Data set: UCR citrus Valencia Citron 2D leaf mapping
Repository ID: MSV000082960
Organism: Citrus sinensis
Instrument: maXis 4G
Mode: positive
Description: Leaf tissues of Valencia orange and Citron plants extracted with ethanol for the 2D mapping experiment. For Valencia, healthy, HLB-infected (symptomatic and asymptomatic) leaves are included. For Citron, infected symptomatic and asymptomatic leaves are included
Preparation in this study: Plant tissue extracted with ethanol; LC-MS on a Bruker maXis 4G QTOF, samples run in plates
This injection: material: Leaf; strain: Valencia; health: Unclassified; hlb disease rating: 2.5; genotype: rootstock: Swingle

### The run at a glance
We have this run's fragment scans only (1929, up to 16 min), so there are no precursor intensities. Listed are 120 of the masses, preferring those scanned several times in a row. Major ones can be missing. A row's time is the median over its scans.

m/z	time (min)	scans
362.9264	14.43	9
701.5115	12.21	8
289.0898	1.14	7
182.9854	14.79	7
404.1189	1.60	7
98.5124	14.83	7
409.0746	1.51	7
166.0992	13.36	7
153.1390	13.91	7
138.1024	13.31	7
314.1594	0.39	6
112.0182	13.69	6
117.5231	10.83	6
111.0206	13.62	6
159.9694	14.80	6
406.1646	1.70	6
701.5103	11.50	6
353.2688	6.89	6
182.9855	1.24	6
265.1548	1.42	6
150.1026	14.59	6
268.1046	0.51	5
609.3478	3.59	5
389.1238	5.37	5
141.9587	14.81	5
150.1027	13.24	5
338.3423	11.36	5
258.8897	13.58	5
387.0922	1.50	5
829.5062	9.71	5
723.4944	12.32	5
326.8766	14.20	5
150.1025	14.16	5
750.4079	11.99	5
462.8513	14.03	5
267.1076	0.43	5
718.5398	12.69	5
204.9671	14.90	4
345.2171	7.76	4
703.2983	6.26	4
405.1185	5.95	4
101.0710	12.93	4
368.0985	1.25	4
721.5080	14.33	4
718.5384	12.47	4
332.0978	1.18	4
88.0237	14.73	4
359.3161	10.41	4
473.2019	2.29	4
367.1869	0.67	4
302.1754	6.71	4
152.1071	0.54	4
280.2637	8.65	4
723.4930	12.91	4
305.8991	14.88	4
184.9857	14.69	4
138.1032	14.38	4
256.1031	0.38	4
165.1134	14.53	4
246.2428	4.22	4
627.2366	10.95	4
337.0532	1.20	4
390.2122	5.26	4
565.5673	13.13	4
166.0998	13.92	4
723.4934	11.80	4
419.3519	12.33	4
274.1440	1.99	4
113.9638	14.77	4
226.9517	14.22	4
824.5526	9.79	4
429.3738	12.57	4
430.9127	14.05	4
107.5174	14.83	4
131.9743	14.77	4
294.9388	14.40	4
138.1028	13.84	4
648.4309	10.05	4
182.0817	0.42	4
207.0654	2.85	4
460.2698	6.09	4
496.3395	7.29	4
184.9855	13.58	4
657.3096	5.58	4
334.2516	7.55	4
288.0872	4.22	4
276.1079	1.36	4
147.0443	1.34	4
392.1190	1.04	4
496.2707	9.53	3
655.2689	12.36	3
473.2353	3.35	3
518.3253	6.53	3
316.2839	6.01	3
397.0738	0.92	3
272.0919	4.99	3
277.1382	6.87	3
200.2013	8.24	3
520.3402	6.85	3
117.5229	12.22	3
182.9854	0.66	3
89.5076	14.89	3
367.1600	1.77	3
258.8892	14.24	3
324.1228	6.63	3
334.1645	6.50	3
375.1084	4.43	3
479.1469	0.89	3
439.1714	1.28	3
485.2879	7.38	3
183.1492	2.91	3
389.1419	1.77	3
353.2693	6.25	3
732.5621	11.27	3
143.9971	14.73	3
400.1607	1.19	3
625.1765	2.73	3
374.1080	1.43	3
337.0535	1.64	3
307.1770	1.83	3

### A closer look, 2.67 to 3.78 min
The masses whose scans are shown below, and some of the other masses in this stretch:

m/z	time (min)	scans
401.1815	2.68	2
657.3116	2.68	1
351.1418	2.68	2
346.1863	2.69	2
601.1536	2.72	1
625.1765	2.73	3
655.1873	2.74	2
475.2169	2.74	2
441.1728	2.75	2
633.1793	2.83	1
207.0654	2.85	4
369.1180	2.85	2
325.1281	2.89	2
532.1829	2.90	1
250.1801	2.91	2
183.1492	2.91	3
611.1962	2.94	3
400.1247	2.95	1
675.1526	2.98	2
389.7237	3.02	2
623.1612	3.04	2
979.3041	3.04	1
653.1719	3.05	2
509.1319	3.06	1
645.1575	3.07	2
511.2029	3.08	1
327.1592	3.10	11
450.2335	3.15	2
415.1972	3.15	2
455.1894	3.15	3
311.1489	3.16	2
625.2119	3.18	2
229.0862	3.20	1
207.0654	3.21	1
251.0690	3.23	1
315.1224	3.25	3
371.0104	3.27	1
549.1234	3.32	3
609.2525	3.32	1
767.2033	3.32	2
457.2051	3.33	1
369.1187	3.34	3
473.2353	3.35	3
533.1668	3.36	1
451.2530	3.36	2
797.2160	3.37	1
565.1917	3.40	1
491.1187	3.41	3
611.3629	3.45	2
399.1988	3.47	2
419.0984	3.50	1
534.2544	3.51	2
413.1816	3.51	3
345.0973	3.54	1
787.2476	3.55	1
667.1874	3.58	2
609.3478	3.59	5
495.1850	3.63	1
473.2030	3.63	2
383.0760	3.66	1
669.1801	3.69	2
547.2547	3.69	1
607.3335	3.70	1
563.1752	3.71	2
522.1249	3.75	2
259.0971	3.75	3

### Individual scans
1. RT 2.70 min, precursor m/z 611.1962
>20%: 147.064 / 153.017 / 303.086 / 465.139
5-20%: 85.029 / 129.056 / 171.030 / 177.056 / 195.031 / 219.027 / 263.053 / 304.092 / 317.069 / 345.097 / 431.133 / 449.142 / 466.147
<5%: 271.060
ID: Neohesperidin, COc1ccc(C2CC(=O)c3c(O)cc(OC4OC(CO)C(O)C(O)C4OC4OC(C)C(O)C(O)C4O)cc3O2)cc1O or a close isomer (C28H34O15, [M+H]+). Estimated probability 0.95. Class: Flavonoids.
Annotated peaks: 466.147: C22H26O11+•; 465.139: C22H25O11+ (loss of C6H10O4); 431.133: C22H23O9+ (loss of C6H12O6); 345.097: C18H17O7+; 303.086: C16H15O6+; 271.060: C15H11O5+; 177.056: C10H9O3+; 171.030: C7H7O5+; 85.029: C4H5O2+

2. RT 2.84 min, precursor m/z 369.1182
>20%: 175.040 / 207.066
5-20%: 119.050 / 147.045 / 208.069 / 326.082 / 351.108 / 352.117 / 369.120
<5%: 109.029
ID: Composition C17H21O9+; not identified further. Estimated probability 1.00.
Annotated peaks: 369.120: precursor; 351.108: C17H19O8+ (loss of H2O); 207.066: C11H11O4+ (loss of C6H10O5); 175.040: C10H7O3+ (loss of C7H14O6); 147.045: C9H7O2+; 119.050: C8H7O+; 109.029: C6H5O2+

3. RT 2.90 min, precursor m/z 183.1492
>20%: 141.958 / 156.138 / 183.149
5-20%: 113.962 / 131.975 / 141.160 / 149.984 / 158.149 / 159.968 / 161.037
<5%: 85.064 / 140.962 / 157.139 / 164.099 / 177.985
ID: Ion C10H19N2O+, likely [M+H]+ of C10H18N2O; structure open. Estimated probability 0.90.
Annotated peaks: 183.149: precursor; 156.138: C9H18NO+ (loss of HCN); 85.064: C5H9O+ (loss of C5H10N2)

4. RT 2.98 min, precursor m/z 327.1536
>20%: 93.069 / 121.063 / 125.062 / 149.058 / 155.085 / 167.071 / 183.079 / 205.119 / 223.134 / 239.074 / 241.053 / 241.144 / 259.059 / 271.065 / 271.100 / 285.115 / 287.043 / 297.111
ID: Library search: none. No formula scored well. By mass alone: 155.085 C12H11+.

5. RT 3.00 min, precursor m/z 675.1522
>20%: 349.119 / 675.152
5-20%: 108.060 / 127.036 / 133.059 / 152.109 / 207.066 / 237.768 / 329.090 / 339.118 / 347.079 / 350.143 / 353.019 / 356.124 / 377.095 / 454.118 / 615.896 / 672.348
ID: Tentative composition C29H32NaO17+.

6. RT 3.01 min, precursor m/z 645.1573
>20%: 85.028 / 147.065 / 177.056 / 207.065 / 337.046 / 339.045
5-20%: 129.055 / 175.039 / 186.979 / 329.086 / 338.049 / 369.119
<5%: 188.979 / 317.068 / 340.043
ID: Ion C28H34ClO15+, likely [M+H]+ of C28H33ClO15; structure open. Estimated probability 0.90.
Annotated peaks: 369.119: C17H21O9+; 329.086: C14H17O9+; 207.065: C11H11O4+; 186.979: C7H4ClO4+; 177.056: C10H9O3+; 175.039: C10H7O3+; 147.065: C6H11O4+; 129.055: C6H9O3+; 85.028: C4H5O2+

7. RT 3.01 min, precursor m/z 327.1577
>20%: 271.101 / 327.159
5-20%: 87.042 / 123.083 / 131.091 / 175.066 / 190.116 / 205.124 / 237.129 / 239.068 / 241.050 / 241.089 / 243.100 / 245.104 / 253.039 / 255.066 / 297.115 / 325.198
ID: Tentative composition C20H23O4+. This scan alone may not settle the call.

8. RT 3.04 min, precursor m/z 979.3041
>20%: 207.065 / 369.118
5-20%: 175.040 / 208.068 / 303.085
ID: Ion C45H55O24+, likely [M+H]+ of C45H54O24; structure open. Estimated probability 0.97.
Annotated peaks: 369.118: C17H21O9+; 207.065: C11H11O4+; 175.040: C10H7O3+

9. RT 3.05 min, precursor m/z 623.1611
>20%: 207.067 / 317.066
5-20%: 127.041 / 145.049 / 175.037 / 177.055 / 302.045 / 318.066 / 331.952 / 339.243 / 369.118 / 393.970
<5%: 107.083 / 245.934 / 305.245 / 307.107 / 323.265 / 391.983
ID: Ion C28H31O16+, likely [M+H]+ of C28H30O16; structure open. This scan alone may not settle the call. Estimated probability 0.76.
Annotated peaks: 369.118: C17H21O9+; 317.066: C16H13O7+; 177.055: C10H9O3+; 145.049: C6H9O4+

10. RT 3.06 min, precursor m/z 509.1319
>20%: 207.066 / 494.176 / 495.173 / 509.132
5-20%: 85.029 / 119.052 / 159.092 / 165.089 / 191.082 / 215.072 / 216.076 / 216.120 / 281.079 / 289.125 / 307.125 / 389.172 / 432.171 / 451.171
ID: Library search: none. No formula scored well. By mass alone: 159.092 C10H11N2+, 85.029 C4H5O2+.

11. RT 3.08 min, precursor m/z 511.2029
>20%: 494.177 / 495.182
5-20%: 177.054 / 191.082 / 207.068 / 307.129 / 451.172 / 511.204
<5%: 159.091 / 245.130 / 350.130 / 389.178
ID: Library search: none. Ranked ion formulas (unconfirmed): C26H31N4O5S+ 0.17. Precursor loses NH3 to 494.177.

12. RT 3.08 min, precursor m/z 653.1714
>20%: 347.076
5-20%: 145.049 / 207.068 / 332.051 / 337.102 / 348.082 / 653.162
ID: Ion C29H33O17+, likely [M+H]+ of C29H32O17; structure open. This scan alone may not settle the call. Estimated probability 0.78.
Annotated peaks: 347.076: C17H15O8+; 145.049: C6H9O4+
Possible structures for C29H32O17 [M+H]+ (probability): COc1cc(-c2oc3cc(O)cc(O)c3c(=O)c2OC2OC(COC(=O)CC(C)(O)CC(=O)O)C(O)C(O)C2O)cc(OC)c1O (in silico), p=12%; COc1cc(-c2oc3c(OC)c(O)cc(O)c3c(=O)c2OC2OC(COC(=O)CC(C)(O)CC(=O)O)C(O)C(O)C2O)ccc1O, p=10%; COc1cc(-c2oc3cc(O)c(OC)c(O)c3c(=O)c2OC2OC(COC(=O)CC(C)(O)CC(=O)O)C(O)C(O)C2O)ccc1O (in silico), p=3%; something else, p=75%

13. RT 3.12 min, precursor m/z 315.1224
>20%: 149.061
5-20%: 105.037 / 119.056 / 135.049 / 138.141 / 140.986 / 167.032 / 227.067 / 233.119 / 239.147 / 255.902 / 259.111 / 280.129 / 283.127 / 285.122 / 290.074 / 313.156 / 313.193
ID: Tentative composition C18H19O5+.

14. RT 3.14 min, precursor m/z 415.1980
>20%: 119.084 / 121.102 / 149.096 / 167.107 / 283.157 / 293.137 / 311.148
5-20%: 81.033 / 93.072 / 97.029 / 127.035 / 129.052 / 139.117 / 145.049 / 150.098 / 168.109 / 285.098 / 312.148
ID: Composition C20H31O9+; not identified further. Estimated probability 0.99.
Annotated peaks: 311.148: C16H23O6+ (loss of C4H8O3); 285.098: C13H17O7+ (loss of C7H14O2); 167.107: C10H15O2+; 149.096: C10H13O+; 145.049: C6H9O4+; 121.102: C9H13+; 97.029: C5H5O2+; 81.033: C5H5O+

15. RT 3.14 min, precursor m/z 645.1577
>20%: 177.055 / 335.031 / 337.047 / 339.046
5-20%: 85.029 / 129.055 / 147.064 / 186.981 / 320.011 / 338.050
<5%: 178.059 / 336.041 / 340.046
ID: Ion C28H34ClO15+, likely [M+H]+ of C28H33ClO15; structure open. Estimated probability 0.83.
Annotated peaks: 337.047: C16H14ClO6+; 335.031: C16H12ClO6+; 177.055: C10H9O3+; 129.055: C6H9O3+; 85.029: C4H5O2+

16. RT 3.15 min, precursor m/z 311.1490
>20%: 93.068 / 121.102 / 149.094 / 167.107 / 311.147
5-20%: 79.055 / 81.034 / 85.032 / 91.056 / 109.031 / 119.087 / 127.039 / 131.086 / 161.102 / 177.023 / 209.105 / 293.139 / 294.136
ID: Ion C16H23O6+, likely [M+H]+ of C16H22O6; structure open. This scan alone may not settle the call. Estimated probability 0.77.
Annotated peaks: 311.147: precursor; 293.139: C16H21O5+ (loss of H2O); 167.107: C10H15O2+ (loss of C6H8O4); 131.086: C10H11+ (loss of C6H12O6); 127.039: C6H7O3+ (loss of C10H16O3); 121.102: C9H13+ (loss of C7H10O6); 81.034: C5H5O+; 79.055: C6H7+

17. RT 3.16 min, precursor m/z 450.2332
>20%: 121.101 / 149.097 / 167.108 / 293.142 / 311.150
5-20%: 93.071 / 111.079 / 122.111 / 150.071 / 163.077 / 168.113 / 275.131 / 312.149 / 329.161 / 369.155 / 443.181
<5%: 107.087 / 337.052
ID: Tentative composition C20H36NO10+. Another ion of the same compound would help confirm this.

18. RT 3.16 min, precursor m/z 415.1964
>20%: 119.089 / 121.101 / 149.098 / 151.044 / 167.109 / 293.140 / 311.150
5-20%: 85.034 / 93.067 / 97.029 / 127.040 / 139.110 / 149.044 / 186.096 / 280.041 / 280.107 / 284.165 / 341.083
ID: Tentative composition C20H31O9+.

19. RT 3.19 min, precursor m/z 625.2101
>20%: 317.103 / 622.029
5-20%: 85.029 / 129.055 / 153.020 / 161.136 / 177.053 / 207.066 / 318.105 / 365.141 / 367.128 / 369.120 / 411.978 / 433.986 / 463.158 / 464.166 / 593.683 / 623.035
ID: Composition C29H37O15+; not identified further. This scan alone may not settle the call.

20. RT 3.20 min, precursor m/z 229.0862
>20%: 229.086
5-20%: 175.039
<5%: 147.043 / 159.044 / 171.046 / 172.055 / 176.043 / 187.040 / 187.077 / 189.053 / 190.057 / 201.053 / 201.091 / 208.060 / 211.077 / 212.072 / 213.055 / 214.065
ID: Ion C14H13O3+, likely [M+H]+ of C14H12O3; structure open. This scan alone may not settle the call. Estimated probability 0.80.
Annotated peaks: 229.086: precursor; 213.055: C13H9O3+ (loss of CH4); 211.077: C14H11O2+ (loss of H2O); 201.091: C13H13O2+ (loss of CO); 187.040: C11H7O3+ (loss of C3H6); 175.039: C10H7O3+ (loss of C4H6); 159.044: C10H7O2+ (loss of C4H6O)
Possible structures for C14H12O3 [M+H]+ (probability): Seselin, CC1(C)C=Cc2c(ccc3ccc(=O)oc23)O1, p=8%; angenomalin, C=C(C)C1Cc2c(ccc3ccc(=O)oc23)O1, p=7%; something else, p=85%

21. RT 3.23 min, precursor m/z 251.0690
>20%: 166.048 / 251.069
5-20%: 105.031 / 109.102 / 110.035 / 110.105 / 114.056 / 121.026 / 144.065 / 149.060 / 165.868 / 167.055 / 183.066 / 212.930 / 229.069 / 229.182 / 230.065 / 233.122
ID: Tentative composition C14H12NaO3+. Another ion of the same compound would help confirm this. Some main peaks are unassigned, so the spectrum may be mixed.

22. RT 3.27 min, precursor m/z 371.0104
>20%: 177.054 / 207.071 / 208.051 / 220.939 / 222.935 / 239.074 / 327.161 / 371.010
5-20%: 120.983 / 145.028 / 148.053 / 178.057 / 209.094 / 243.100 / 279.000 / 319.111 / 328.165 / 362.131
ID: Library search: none. No formula scored well.

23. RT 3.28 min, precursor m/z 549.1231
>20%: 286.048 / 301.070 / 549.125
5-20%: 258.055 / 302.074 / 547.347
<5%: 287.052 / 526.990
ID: Composition C25H25O14+; not identified further. This scan alone may not settle the call. Estimated probability 0.93.
Annotated peaks: 549.125: precursor; 301.070: C16H13O6+; 286.048: C15H10O6+•
Possible structures for C25H24O14 [M+H]+ (probability): COc1c(OC2OC(COC(=O)CC(=O)O)C(O)C(O)C2O)cc2occ(-c3ccc(O)cc3)c(=O)c2c1O, p=8%; COc1c(OC2OC(COC(=O)CC(=O)O)C(O)C(O)C2O)cc2oc(-c3ccc(O)cc3)cc(=O)c2c1O, p=7%; Chrysoeriol 7-O-(6''-malonyl-glucoside), COc1cc(-c2cc(=O)c3c(O)cc(OC4OC(COC(=O)CC(=O)O)C(O)C(O)C4O)cc3o2)ccc1O, p=7%; something else, p=78%

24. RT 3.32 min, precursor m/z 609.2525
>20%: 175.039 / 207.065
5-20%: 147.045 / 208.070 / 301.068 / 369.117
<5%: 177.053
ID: Tentative composition C30H41O13+. This spectrum alone may not be enough to confirm it. Estimated probability 0.55.
Annotated peaks: 369.117: C17H21O9+; 207.065: C11H11O4+; 175.039: C10H7O3+

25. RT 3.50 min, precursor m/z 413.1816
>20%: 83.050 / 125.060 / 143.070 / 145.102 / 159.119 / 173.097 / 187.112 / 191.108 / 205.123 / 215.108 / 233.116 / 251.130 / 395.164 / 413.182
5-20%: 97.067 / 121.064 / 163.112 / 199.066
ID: Composition C20H29O9+; not identified further. Estimated probability 1.00.
Annotated peaks: 413.182: precursor; 205.123: C13H17O2+; 191.108: C12H15O2+; 187.112: C13H15O+; 173.097: C12H13O+; 163.112: C11H15O+; 145.102: C11H13+; 143.070: C7H11O3+; 125.060: C7H9O2+; 83.050: C5H7O+

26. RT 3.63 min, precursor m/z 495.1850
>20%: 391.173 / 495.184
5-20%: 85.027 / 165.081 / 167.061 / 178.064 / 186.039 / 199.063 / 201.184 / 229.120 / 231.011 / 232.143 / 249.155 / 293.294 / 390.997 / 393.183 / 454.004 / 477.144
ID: Tentative composition C22H32NaO11+. Another ion of the same compound would help confirm this.

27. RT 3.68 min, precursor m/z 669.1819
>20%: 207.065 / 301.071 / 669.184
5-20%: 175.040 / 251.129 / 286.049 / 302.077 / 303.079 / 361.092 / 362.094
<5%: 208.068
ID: Ion C33H33O15+, likely [M+H]+ of C33H32O15; structure open. Estimated probability 0.93.
Annotated peaks: 669.184: precursor; 361.092: C18H17O8+; 301.071: C16H13O6+; 286.049: C15H10O6+•; 251.129: C14H19O4+; 207.065: C11H11O4+; 175.040: C10H7O3+
Possible structures for C33H32O15 [M+H]+ (probability): COc1cc(-c2cc(=O)c3c(O)cc(OC4OC(COC(=O)C=Cc5cc(OC)c(O)c(OC)c5)C(O)C(O)C4O)cc3o2)ccc1O (in silico), p=15%; COc1cc(C=CC(=O)OCC2OC(Oc3cc4oc(-c5ccc(O)cc5)cc(=O)c4c(O)c3OC)C(O)C(O)C2O)cc(OC)c1O, p=7%; something else, p=78%

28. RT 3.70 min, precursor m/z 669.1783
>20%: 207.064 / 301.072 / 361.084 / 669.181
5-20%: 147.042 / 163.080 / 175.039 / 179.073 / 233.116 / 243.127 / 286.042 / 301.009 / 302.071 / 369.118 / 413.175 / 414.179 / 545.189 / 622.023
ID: Ion C33H33O15+, likely [M+H]+ of C33H32O15; structure open. Estimated probability 0.89. Class: Flavonoids. This scan alone may not settle the call.
Annotated peaks: 669.181: precursor; 413.175: C27H25O4+; 369.118: C17H21O9+; 301.072: C16H13O6+; 175.039: C10H7O3+
Possible structures for C33H32O15 [M+H]+ (probability): COc1cc(-c2cc(=O)c3c(O)cc(OC4OC(COC(=O)C=Cc5cc(OC)c(O)c(OC)c5)C(O)C(O)C4O)cc3o2)ccc1O (in silico), p=14%; COc1cc(C=CC(=O)OCC2OC(Oc3cc4oc(-c5ccc(O)cc5)cc(=O)c4c(O)c3OC)C(O)C(O)C2O)cc(OC)c1O, p=7%; something else, p=79%

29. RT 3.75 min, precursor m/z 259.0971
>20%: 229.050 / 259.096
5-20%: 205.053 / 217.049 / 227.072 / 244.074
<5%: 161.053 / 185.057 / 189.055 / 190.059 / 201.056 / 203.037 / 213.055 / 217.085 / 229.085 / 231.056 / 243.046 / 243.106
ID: Composition C15H15O4+; not identified further. Estimated probability 1.00.
Annotated peaks: 259.096: precursor; 244.074: C14H12O4+•; 229.050: C13H9O4+ (loss of C2H6); 227.072: C14H11O3+ (loss of CH4O); 213.055: C13H9O3+ (loss of C2H6O); 201.056: C12H9O3+ (loss of C3H6O); 189.055: C11H9O3+ (loss of C4H6O)

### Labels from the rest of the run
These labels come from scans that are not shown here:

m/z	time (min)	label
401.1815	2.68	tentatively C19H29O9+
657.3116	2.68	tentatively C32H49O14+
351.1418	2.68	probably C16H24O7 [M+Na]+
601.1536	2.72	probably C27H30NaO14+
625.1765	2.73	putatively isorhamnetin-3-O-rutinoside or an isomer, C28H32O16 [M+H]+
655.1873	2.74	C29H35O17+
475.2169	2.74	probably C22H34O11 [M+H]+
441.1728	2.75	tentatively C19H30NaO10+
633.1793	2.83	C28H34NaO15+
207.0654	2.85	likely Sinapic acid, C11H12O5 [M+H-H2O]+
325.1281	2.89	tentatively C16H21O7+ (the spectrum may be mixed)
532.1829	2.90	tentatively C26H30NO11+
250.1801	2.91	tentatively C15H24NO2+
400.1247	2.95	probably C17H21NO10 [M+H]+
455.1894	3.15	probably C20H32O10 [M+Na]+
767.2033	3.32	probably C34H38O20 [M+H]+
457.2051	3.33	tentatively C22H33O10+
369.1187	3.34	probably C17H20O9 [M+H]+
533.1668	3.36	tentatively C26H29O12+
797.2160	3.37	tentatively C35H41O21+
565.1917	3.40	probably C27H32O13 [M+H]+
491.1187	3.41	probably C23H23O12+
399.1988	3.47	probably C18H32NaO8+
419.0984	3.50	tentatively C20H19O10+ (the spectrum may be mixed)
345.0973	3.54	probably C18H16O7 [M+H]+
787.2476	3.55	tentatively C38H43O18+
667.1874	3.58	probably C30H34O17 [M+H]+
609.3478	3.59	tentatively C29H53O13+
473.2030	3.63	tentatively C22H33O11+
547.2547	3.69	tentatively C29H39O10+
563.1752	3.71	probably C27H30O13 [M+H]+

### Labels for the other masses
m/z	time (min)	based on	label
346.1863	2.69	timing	probably [M+NH4]+ of the molecule that gives 351.1418 (C16H24O7)
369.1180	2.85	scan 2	C17H21O9+
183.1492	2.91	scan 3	probably C10H18N2O [M+H]+
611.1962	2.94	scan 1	Neohesperidin or an isomer, C28H34O15 [M+H]+
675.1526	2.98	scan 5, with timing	probably [M+Na]+ of the molecule that gives 653.1719 (C29H32O17)
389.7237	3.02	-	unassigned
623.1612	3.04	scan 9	probably C28H30O16 [M+H]+
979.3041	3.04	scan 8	probably C45H54O24 [M+H]+
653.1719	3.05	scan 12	probably C29H32O17 [M+H]+
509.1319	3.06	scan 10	unassigned
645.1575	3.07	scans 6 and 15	probably C28H33ClO15 [M+H]+
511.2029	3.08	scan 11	unassigned
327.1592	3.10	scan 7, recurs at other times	tentatively C20H23O4+ (perhaps background, or a peak's tail)
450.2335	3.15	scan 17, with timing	probably [M+NH4]+ of the molecule that gives 455.1894 (C20H32O10)
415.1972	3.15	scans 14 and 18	C20H31O9+
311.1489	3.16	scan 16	probably C16H22O6 [M+H]+
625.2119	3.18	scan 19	probably C29H37O15+
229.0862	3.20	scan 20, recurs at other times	probably C14H12O3 [M+H]+ (perhaps background, or a peak's tail)
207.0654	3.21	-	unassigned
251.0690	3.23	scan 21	tentatively C14H12NaO3+ (the spectrum may be mixed)
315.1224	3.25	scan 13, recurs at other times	tentatively C18H19O5+ (perhaps background, or a peak's tail)
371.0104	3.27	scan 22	unassigned
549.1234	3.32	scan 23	probably C25H25O14+
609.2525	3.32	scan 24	tentatively C30H41O13+
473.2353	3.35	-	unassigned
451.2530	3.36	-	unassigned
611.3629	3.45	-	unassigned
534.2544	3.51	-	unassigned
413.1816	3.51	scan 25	C20H29O9+
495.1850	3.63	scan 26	tentatively C22H32NaO11+
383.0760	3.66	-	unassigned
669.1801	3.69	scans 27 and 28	probably C33H32O15 [M+H]+
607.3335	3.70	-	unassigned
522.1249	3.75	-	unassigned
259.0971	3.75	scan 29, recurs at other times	C15H15O4+ (perhaps background, or a peak's tail)

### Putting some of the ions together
- At 2.68 min, 2 masses probably come from one molecule, C16H24O7: 351.1418 [M+Na]+ and 346.1863 [M+NH4]+.
- At 3.05 min, 2 masses probably come from one molecule, C29H32O17: 653.1719 [M+H]+ and 675.1526 [M+Na]+.
- At 3.15 min, 2 masses probably come from one molecule, C20H32O10: 455.1894 [M+Na]+ and 450.2335 [M+NH4]+.